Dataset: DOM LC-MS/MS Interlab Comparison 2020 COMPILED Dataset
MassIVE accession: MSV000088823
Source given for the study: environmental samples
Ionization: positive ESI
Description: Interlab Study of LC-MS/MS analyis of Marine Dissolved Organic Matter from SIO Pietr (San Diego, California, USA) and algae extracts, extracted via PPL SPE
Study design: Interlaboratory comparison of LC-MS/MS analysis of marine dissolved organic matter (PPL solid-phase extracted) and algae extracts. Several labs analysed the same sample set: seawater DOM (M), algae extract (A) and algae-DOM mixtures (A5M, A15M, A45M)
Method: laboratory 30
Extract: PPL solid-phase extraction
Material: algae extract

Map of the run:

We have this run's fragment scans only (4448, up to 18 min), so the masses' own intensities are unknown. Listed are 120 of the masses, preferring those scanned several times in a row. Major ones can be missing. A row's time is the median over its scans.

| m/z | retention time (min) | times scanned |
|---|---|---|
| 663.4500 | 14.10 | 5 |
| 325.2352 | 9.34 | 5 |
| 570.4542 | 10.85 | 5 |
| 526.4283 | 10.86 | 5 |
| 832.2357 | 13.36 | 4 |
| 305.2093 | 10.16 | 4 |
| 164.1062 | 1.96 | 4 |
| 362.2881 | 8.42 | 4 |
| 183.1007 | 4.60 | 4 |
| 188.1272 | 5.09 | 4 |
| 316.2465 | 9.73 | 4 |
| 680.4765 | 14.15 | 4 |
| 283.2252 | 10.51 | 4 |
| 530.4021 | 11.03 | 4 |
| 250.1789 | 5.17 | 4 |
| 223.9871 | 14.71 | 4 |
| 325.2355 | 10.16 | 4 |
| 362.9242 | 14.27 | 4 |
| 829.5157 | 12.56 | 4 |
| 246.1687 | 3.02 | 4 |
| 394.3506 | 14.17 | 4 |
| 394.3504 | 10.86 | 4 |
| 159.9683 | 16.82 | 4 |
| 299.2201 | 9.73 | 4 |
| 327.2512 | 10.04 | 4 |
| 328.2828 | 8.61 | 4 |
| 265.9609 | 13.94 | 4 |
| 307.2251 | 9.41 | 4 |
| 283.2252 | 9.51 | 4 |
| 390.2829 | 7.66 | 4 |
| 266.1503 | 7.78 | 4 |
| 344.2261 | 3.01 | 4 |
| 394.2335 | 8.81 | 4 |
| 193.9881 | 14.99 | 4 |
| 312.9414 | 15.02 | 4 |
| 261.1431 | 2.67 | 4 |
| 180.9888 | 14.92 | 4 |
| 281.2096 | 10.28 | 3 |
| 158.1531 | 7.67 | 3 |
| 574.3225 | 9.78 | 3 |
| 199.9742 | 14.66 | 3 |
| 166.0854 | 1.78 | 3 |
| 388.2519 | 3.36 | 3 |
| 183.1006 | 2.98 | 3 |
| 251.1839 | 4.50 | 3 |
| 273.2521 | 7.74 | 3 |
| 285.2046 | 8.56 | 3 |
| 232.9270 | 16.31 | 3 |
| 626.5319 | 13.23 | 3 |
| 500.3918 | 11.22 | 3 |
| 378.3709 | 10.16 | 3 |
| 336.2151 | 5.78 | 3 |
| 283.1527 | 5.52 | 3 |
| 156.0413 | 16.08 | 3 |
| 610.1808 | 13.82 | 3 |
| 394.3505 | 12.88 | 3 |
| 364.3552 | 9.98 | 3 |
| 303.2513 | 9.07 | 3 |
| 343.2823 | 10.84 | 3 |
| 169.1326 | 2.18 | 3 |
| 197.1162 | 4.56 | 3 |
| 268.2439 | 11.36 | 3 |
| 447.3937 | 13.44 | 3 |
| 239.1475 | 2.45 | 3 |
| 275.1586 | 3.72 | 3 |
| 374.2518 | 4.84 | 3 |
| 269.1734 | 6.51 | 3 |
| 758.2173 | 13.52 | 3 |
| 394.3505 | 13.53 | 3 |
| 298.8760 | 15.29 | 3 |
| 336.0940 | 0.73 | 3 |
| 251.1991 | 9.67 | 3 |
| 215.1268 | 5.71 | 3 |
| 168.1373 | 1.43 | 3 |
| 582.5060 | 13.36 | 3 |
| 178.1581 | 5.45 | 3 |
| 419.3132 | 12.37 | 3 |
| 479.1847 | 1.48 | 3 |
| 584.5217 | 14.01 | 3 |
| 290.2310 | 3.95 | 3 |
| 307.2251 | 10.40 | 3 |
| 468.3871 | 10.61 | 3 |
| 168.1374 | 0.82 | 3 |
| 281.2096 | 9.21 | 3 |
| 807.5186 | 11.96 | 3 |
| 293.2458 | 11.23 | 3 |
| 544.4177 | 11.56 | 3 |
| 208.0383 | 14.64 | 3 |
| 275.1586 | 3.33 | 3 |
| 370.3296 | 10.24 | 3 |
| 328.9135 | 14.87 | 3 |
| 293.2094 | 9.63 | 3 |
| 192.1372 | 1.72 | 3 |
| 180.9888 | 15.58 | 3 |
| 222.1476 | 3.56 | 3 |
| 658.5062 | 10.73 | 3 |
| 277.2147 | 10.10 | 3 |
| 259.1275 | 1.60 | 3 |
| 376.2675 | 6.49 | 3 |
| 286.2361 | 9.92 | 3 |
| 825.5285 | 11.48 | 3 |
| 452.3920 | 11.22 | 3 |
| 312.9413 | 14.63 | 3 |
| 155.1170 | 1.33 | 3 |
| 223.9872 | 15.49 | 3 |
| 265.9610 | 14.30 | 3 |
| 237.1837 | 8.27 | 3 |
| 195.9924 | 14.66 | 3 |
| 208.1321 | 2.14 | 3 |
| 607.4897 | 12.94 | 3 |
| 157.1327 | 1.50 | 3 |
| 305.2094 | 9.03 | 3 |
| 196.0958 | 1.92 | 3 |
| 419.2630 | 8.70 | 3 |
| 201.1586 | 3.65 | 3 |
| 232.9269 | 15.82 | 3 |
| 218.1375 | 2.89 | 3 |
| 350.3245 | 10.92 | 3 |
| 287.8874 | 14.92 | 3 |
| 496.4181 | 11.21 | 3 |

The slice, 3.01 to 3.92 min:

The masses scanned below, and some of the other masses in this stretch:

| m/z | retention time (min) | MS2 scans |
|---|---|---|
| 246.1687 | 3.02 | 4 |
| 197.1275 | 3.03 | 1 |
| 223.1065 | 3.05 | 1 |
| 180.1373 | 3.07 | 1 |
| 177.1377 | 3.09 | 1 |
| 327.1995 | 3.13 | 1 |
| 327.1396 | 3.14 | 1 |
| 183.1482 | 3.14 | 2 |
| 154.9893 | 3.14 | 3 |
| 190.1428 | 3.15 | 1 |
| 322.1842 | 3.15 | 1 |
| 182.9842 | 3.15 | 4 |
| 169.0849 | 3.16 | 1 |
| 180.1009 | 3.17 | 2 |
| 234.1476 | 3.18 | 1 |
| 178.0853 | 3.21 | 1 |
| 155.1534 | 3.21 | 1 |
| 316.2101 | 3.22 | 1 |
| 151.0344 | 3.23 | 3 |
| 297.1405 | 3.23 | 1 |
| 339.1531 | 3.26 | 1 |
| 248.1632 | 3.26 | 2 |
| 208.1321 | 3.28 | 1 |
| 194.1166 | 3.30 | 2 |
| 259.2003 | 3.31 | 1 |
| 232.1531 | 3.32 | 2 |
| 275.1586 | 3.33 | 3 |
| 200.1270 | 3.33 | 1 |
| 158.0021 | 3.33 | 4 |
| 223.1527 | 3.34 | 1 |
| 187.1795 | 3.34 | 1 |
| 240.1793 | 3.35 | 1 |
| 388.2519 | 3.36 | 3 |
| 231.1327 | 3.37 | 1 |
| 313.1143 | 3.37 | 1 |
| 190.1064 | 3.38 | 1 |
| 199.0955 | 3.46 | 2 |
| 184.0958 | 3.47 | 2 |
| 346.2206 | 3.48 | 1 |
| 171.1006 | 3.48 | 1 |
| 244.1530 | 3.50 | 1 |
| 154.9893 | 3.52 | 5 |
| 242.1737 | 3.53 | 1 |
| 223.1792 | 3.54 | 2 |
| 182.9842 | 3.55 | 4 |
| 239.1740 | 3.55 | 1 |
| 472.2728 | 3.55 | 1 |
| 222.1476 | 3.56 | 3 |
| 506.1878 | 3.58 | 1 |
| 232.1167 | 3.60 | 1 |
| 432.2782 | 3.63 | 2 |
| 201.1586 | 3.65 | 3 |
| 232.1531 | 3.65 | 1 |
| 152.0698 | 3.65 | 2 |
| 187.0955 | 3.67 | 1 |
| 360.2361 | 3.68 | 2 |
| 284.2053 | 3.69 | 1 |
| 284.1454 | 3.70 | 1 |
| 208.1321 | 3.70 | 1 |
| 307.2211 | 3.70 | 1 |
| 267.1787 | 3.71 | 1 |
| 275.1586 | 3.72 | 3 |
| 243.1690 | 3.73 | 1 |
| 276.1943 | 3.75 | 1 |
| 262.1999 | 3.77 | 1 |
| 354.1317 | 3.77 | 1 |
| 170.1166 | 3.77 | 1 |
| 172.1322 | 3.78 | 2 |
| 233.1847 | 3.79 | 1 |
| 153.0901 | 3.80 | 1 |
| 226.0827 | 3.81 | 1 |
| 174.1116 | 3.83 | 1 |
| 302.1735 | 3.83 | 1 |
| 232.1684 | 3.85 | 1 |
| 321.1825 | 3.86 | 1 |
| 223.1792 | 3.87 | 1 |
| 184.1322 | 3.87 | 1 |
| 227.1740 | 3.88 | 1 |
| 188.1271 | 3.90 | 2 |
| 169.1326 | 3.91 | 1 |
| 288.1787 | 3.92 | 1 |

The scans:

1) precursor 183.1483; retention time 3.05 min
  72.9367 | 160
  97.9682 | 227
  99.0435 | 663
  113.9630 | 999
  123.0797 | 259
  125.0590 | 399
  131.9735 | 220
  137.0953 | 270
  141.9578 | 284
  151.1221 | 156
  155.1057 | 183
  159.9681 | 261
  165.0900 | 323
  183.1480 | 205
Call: Precursor loses CH4O to 151.1221. Tentative composition C10H19N2O+. A better scan would help confirm this. Much of the strong signal is not assigned to this ion.

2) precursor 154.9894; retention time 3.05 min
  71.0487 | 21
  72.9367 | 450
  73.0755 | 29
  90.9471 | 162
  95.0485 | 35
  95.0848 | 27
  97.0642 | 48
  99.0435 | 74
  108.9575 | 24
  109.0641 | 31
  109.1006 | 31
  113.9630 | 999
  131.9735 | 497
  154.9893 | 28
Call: Likely inorganic or metal-containing ion. (p = 0.80)

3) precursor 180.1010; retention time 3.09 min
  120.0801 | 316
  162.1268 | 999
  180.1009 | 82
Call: Precursor loses C2H4O2 to 120.0801. Composition C10H14NO2+; not identified further. Much of the strong signal is not assigned to this ion.

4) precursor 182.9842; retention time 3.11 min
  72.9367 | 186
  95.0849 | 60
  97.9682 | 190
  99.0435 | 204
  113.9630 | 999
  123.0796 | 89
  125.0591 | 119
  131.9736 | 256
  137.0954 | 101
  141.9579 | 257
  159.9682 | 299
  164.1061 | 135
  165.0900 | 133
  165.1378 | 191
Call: Likely iron adduct ion: FeC5H7N2O2+. (p = 0.93)

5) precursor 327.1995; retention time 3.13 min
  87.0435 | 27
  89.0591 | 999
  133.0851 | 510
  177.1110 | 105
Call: Composition C14H31O8+; not identified further. (p = 1.00) Likely class: Organooxygen compounds.

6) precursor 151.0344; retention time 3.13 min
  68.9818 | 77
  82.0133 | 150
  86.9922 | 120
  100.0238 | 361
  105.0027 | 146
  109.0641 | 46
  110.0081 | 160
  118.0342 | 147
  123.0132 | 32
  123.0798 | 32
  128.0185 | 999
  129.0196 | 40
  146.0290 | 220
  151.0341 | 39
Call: Likely magnesium adduct ion: MgC5H7N2O2+. (p = 0.79)

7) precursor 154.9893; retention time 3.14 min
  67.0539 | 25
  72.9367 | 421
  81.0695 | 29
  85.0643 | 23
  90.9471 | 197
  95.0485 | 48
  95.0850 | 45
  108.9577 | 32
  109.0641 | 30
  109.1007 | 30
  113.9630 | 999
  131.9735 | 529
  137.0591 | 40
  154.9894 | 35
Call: Likely inorganic or metal-containing ion. (p = 0.80)

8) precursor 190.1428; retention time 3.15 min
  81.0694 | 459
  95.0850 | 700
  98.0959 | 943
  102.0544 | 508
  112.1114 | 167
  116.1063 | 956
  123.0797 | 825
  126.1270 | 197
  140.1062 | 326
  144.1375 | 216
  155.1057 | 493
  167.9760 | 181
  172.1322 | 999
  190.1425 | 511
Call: Fragment formulas: 172.1322 C9H18NO2+, 116.1063 C6H14NO+. Likely formula C9H19NO3 ([M+H]+, ion C9H20NO3+). (p = 0.94)

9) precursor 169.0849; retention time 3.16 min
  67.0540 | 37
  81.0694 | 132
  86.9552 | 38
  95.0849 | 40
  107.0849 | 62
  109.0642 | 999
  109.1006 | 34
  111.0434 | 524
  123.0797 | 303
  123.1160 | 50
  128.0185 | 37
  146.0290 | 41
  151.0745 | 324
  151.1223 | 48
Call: Composition C9H13O3+; not identified further. (p = 1.00)

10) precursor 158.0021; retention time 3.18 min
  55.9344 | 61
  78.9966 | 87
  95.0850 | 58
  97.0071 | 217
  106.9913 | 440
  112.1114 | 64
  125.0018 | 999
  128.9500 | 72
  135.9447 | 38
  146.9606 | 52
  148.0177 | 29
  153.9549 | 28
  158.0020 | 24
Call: Unassigned.

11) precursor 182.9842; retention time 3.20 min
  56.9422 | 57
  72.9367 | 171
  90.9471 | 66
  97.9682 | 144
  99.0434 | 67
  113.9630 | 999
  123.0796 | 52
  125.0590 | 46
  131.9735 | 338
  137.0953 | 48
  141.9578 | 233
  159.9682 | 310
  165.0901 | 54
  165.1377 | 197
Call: Likely inorganic or metal-containing ion. (p = 0.80)

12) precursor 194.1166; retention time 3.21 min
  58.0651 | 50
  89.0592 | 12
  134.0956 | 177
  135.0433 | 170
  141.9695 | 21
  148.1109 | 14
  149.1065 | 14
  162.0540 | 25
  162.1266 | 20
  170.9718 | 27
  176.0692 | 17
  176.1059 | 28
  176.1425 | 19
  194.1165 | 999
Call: Precursor loses H2O to 176.1059, C3H9N to 135.0433, C2H4O2 to 134.0956. Likely formula C11H15NO2 ([M+H]+, ion C11H16NO2+). (p = 0.88)

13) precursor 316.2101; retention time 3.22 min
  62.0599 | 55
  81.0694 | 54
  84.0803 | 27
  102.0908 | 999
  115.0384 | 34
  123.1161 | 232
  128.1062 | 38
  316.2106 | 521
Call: Likely formula C16H29NO5 ([M+H]+, ion C16H30NO5+). (p = 0.91). Likely class: Fatty Acyls.
Structure candidates for C16H29NO5 [M+H]+, most likely first:
COC(=O)CCC(=O)OCCN1C(C)(C)CC(O)CC1(C)C (10%)
CC1(C)CC(OC(=O)CCCC(=O)O)CC(C)(C)N1CCO (in silico) (3%)
COC(=O)CCC(=O)OC1CC(C)(C)N(CCO)C(C)(C)C1 (in silico) (3%)
not listed (84%)

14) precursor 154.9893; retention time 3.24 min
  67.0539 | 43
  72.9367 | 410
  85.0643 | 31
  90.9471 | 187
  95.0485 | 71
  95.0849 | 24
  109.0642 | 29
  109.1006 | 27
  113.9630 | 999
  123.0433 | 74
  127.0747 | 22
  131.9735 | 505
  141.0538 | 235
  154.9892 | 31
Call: Likely inorganic or metal-containing ion. (p = 0.80)

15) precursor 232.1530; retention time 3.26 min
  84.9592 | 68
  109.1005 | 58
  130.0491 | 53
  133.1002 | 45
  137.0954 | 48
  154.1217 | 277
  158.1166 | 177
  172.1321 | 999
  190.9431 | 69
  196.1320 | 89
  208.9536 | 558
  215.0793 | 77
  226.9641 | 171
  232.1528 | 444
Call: Composition C11H22NO4+; not identified further. (p = 0.96)

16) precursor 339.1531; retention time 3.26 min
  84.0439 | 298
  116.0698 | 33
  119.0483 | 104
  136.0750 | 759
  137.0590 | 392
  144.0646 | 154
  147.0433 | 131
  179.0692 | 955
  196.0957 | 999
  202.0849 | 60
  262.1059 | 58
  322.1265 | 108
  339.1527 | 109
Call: Fragments: 196.0957 C10H14NO3+, 179.0692 C10H11O3+, 136.0750 C8H10NO+. Likely formula C16H22N2O6 ([M+H]+, ion C16H23N2O6+). (p = 1.00). Likely class: Carboxylic acids and derivatives.
Structure candidates for C16H22N2O6 [M+H]+, most likely first:
COC(=O)C(N)CCC(=O)NC(Cc1ccc(O)cc1)C(=O)OC (56%)
not listed (44%)

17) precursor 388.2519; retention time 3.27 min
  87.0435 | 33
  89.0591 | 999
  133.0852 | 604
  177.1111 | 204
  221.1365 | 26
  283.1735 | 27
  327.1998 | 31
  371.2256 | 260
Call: Peaks explained: 371.2256 C16H35O9+, 177.1111 C8H17O4+, 133.0852 C6H13O3+, 89.0591 C4H9O2+. C16H34O9, seen as [M+NH4]+; assigned to Octaethylene glycol, OCCOCCOCCOCCOCCOCCOCCOCCO. (p = 0.91). Likely class: Organooxygen compounds.
Structure candidates for C16H34O9 [M+NH4]+, most likely first:
Octaethylene glycol, OCCOCCOCCOCCOCCOCCOCCOCCO (91%)
not listed (9%)

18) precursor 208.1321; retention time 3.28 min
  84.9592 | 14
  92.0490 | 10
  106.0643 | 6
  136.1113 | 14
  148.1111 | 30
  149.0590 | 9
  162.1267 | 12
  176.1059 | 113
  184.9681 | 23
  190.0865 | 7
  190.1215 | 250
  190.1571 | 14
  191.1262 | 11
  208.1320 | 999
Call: Assigned product ions: 190.1215 C12H16NO+, 176.1059 C11H14NO+, 148.1111 C10H14N+, 136.1113 C9H14N+. Composition C12H18NO2+; not identified further. (p = 0.99)

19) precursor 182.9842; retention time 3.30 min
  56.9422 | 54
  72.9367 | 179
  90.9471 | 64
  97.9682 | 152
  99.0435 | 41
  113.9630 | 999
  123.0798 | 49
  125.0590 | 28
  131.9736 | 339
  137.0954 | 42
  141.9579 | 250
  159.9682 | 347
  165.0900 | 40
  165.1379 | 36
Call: Likely inorganic or metal-containing ion. (p = 0.80)

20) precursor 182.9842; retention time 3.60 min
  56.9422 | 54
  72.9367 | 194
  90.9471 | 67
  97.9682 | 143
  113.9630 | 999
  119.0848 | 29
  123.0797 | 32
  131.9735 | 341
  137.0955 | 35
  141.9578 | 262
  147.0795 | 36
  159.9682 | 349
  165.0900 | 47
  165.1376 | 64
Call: Likely inorganic or metal-containing ion. (p = 0.80)

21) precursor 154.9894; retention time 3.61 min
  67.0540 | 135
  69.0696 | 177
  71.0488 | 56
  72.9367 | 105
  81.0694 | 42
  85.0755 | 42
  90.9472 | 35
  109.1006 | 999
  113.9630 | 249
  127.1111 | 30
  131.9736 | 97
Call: Likely iron adduct ion: FeC4H7N2O+. A better scan would help confirm this. (p = 0.87)

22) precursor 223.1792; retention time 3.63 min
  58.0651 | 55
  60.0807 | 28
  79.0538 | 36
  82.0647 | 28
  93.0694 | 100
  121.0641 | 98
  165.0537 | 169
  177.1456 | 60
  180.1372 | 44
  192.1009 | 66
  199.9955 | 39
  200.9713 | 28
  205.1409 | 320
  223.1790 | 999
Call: Fragments: 180.1372 C11H18NO+, 121.0641 C8H9O+, 93.0694 C7H9+, 82.0647 C5H8N+, 79.0538 C6H7+, 58.0651 C3H8N+. Tentative composition C13H23N2O+.

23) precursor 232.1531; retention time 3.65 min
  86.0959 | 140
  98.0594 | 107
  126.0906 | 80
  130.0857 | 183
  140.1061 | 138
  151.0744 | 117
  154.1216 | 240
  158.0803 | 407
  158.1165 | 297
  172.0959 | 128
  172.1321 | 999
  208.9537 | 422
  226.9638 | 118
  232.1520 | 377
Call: Fragment formulas: 172.1321 C9H18NO2+, 158.1165 C8H16NO2+, 158.0803 C7H12NO3+, 154.1216 C9H16NO+, 130.0857 C6H12NO2+, 86.0959 C5H12N+. Composition C11H22NO4+; not identified further. (p = 1.00)

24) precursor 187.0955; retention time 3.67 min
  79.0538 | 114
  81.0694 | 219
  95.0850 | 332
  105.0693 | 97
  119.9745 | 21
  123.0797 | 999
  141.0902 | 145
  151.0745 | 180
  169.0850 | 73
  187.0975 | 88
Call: Composition C9H15O4+; not identified further. (p = 1.00)

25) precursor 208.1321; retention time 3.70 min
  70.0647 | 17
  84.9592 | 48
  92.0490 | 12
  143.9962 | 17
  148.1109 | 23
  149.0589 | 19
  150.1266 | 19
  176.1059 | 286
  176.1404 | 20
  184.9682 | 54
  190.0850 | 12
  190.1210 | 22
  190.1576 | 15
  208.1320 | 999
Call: Assigned product ions: 176.1059 C11H14NO+, 148.1109 C10H14N+. Composition C12H18NO2+; not identified further. (p = 0.99)

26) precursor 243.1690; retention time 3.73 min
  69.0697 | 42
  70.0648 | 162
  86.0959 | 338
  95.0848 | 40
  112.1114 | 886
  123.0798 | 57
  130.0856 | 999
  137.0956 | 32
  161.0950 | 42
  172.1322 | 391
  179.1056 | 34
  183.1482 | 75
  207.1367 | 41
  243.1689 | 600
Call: Likely formula C12H22N2O3 ([M+H]+, ion C12H23N2O3+). (p = 0.93) Likely class: Carboxylic acids and derivatives.

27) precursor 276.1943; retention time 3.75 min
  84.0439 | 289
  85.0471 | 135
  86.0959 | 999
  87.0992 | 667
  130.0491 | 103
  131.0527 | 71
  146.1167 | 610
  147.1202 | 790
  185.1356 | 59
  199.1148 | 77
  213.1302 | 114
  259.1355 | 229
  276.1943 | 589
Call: Tentative composition C17H26NO2+. Another ion of the same compound would help confirm this.

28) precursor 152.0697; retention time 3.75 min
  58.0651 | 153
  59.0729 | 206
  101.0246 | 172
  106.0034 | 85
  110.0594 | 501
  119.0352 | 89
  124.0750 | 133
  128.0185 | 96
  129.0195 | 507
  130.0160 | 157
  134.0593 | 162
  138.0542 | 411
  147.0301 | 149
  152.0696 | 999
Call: Precursor loses H2O to 134.0593, CO to 124.0750, C2H2O to 110.0594. Fragments: 138.0542 C7H8NO2+, 134.0593 C8H8NO+, 124.0750 C7H10NO+, 110.0594 C6H8NO+. Likely formula C8H9NO2 ([M+H]+, ion C8H10NO2+). (p = 0.92).
Structure candidates for C8H9NO2 [M+H]+, most likely first:
Acetaminophen, CC(=O)Nc1ccc(O)cc1 (13%)
1,5,6,7-tetrahydrocyclopenta[b]pyridine-2,4-dione, O=C1CC(=O)C2=C(CCC2)N1 (4%)
not listed (83%)

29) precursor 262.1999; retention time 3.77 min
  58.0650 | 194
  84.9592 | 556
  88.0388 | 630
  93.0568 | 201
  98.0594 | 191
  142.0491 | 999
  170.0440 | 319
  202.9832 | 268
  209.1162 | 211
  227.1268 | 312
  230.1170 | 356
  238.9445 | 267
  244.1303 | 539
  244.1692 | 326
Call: Tentative composition C13H28NO4+. This spectrum alone may not be enough to confirm it.

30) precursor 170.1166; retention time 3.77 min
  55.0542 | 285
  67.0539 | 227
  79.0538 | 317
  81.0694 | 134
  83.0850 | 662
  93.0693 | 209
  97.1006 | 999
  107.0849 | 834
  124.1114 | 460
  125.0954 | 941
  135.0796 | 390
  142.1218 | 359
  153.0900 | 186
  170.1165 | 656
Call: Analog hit: Azelaic acid | O=C(O)CCCCCCCC(=O)O | [M+H-H2O]+ | delta -0.9840 | +HN -O. That gives C9H16NO2+. The formula is firmer than the structure.

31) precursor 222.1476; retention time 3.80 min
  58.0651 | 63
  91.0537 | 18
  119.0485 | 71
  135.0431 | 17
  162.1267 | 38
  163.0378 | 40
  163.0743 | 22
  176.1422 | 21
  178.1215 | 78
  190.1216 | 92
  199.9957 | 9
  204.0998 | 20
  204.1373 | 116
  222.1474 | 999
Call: Composition C13H20NO2+; not identified further. (p = 0.98)

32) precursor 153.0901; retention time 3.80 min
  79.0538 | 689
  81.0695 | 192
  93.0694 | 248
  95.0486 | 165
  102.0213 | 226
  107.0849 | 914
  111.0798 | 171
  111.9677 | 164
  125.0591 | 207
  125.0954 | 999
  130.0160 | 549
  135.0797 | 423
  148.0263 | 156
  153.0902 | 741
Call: Assigned ions: 125.0954 C8H13O+, 107.0849 C8H11+. Composition C9H13O2+; not identified further. Possibly formed in the source. (p = 1.00)

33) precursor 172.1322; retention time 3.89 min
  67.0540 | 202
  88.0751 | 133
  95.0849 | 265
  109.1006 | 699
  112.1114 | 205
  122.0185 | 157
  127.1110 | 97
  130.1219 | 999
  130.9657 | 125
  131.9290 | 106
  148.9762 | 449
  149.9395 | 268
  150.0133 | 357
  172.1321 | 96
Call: Peaks explained: 130.1219 C7H16NO+, 109.1006 C8H13+, 95.0849 C7H11+. Composition C9H18NO2+; not identified further. (p = 0.92)

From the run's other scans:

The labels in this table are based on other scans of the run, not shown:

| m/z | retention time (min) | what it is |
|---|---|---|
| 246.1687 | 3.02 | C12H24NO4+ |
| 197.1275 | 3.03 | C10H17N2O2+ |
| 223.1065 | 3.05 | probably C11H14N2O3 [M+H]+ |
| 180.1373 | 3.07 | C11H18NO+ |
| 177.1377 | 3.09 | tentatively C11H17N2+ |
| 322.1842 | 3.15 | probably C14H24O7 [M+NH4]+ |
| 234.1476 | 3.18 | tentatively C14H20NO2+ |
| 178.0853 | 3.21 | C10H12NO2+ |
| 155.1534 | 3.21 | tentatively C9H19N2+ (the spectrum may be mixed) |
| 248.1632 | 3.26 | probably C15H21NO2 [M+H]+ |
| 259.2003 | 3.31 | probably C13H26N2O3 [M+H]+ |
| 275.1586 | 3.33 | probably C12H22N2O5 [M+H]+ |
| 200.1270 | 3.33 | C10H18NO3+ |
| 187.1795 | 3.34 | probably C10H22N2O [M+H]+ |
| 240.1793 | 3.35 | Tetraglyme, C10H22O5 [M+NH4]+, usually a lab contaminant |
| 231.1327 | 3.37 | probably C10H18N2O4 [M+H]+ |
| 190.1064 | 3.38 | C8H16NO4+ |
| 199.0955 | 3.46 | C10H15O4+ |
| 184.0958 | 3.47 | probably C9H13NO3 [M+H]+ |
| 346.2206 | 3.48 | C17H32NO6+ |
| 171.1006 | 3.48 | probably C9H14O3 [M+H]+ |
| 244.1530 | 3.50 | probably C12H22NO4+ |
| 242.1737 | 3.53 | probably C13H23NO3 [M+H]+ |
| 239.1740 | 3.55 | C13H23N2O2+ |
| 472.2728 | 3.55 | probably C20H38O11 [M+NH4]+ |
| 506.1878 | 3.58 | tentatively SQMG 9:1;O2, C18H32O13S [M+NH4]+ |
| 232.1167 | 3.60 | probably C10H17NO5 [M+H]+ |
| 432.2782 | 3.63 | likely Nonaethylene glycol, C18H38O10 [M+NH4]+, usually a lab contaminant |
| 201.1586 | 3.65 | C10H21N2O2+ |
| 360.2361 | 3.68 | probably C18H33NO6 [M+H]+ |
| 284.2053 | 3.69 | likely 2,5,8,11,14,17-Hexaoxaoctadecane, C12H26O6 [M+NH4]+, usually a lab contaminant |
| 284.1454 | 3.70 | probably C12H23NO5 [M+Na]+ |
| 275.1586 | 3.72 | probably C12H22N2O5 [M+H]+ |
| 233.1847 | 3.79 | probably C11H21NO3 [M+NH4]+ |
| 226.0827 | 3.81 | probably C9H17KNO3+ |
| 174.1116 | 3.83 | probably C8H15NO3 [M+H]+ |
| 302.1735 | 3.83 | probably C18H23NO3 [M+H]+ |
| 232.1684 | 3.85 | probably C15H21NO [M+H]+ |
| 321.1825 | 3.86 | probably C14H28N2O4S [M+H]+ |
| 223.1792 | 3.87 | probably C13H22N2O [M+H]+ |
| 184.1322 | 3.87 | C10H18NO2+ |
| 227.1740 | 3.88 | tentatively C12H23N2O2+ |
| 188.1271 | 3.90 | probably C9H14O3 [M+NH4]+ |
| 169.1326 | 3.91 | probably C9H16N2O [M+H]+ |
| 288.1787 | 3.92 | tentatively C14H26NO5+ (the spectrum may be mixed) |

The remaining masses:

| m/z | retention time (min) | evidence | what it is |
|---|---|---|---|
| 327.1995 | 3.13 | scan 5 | C14H31O8+ |
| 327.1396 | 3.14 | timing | probably [M+Na]+ of the molecule that gives 322.1842 (C14H24O7) |
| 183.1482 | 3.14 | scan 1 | tentatively C10H19N2O+ (the spectrum may be mixed) |
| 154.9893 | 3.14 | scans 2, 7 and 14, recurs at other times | probably an inorganic or metal-containing ion (perhaps background, or a peak's tail) |
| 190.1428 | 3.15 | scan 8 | probably C9H19NO3 [M+H]+ |
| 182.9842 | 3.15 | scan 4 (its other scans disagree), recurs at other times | probably an iron adduct ion (perhaps background, or a peak's tail) |
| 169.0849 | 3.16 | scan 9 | C9H13O3+ |
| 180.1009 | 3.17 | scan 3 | probably C10H14NO2+ (the spectrum may be mixed) |
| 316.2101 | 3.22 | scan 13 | probably C16H29NO5 [M+H]+ |
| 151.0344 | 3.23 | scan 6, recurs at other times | probably a magnesium adduct ion (perhaps background, or a peak's tail) |
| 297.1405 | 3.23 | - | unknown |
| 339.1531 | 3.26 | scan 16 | probably C16H22N2O6 [M+H]+ |
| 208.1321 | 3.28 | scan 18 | C12H18NO2+ |
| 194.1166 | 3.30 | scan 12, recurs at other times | probably C11H15NO2 [M+H]+ (perhaps background, or a peak's tail) |
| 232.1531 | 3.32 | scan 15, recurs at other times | C11H22NO4+ (perhaps background, or a peak's tail) |
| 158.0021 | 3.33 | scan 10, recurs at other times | unknown (perhaps background, or a peak's tail) |
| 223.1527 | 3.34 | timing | probably [M+H]+ of the molecule that gives 240.1793 (Tetraglyme), usually a lab contaminant |
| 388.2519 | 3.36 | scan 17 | Octaethylene glycol, C16H34O9 [M+NH4]+, usually a lab contaminant |
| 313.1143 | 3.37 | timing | probably [M+K]+ of the molecule that gives 275.1586 (C12H22N2O5) |
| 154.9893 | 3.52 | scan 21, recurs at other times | probably an iron adduct ion (perhaps background, or a peak's tail) |
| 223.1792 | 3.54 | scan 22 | tentatively C13H23N2O+ |
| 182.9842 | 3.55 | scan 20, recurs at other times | probably an inorganic or metal-containing ion (perhaps background, or a peak's tail) |
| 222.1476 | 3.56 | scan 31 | C13H20NO2+ |
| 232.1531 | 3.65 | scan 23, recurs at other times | C11H22NO4+ (perhaps background, or a peak's tail) |
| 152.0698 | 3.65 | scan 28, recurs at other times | probably C8H9NO2 [M+H]+ (perhaps background, or a peak's tail) |
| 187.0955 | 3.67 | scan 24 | C9H15O4+ |
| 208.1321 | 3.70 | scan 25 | C12H18NO2+ |
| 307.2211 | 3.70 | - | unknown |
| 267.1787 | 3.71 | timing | probably [M+H]+ of the molecule that gives 284.2053 (likely 2,5,8,11,14,17-Hexaoxaoctadecane), usually a lab contaminant |
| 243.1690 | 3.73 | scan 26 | probably C12H22N2O3 [M+H]+ |
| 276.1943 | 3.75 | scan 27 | tentatively C17H26NO2+ |
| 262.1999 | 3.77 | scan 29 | tentatively C13H28NO4+ |
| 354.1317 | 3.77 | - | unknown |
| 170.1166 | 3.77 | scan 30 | C9H16NO2+ |
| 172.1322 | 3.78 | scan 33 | C9H18NO2+ |
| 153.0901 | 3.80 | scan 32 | C9H13O2+ |

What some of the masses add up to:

- At 3.15 min, 2 masses probably come from one molecule, C14H24O7: 322.1842 [M+NH4]+ and 327.1396 [M+Na]+.
- At 3.33 min, 2 masses probably come from one molecule, C12H22N2O5: 275.1586 [M+H]+ and 313.1143 [M+K]+.
- At 3.35 min, 2 masses probably come from one molecule, Tetraglyme (C10H22O5), usually a lab contaminant: 240.1793 [M+NH4]+ and 223.1527 [M+H]+.
- At 3.69 min, 2 masses probably come from one molecule, likely 2,5,8,11,14,17-Hexaoxaoctadecane (C12H26O6), usually a lab contaminant: 284.2053 [M+NH4]+ and 267.1787 [M+H]+.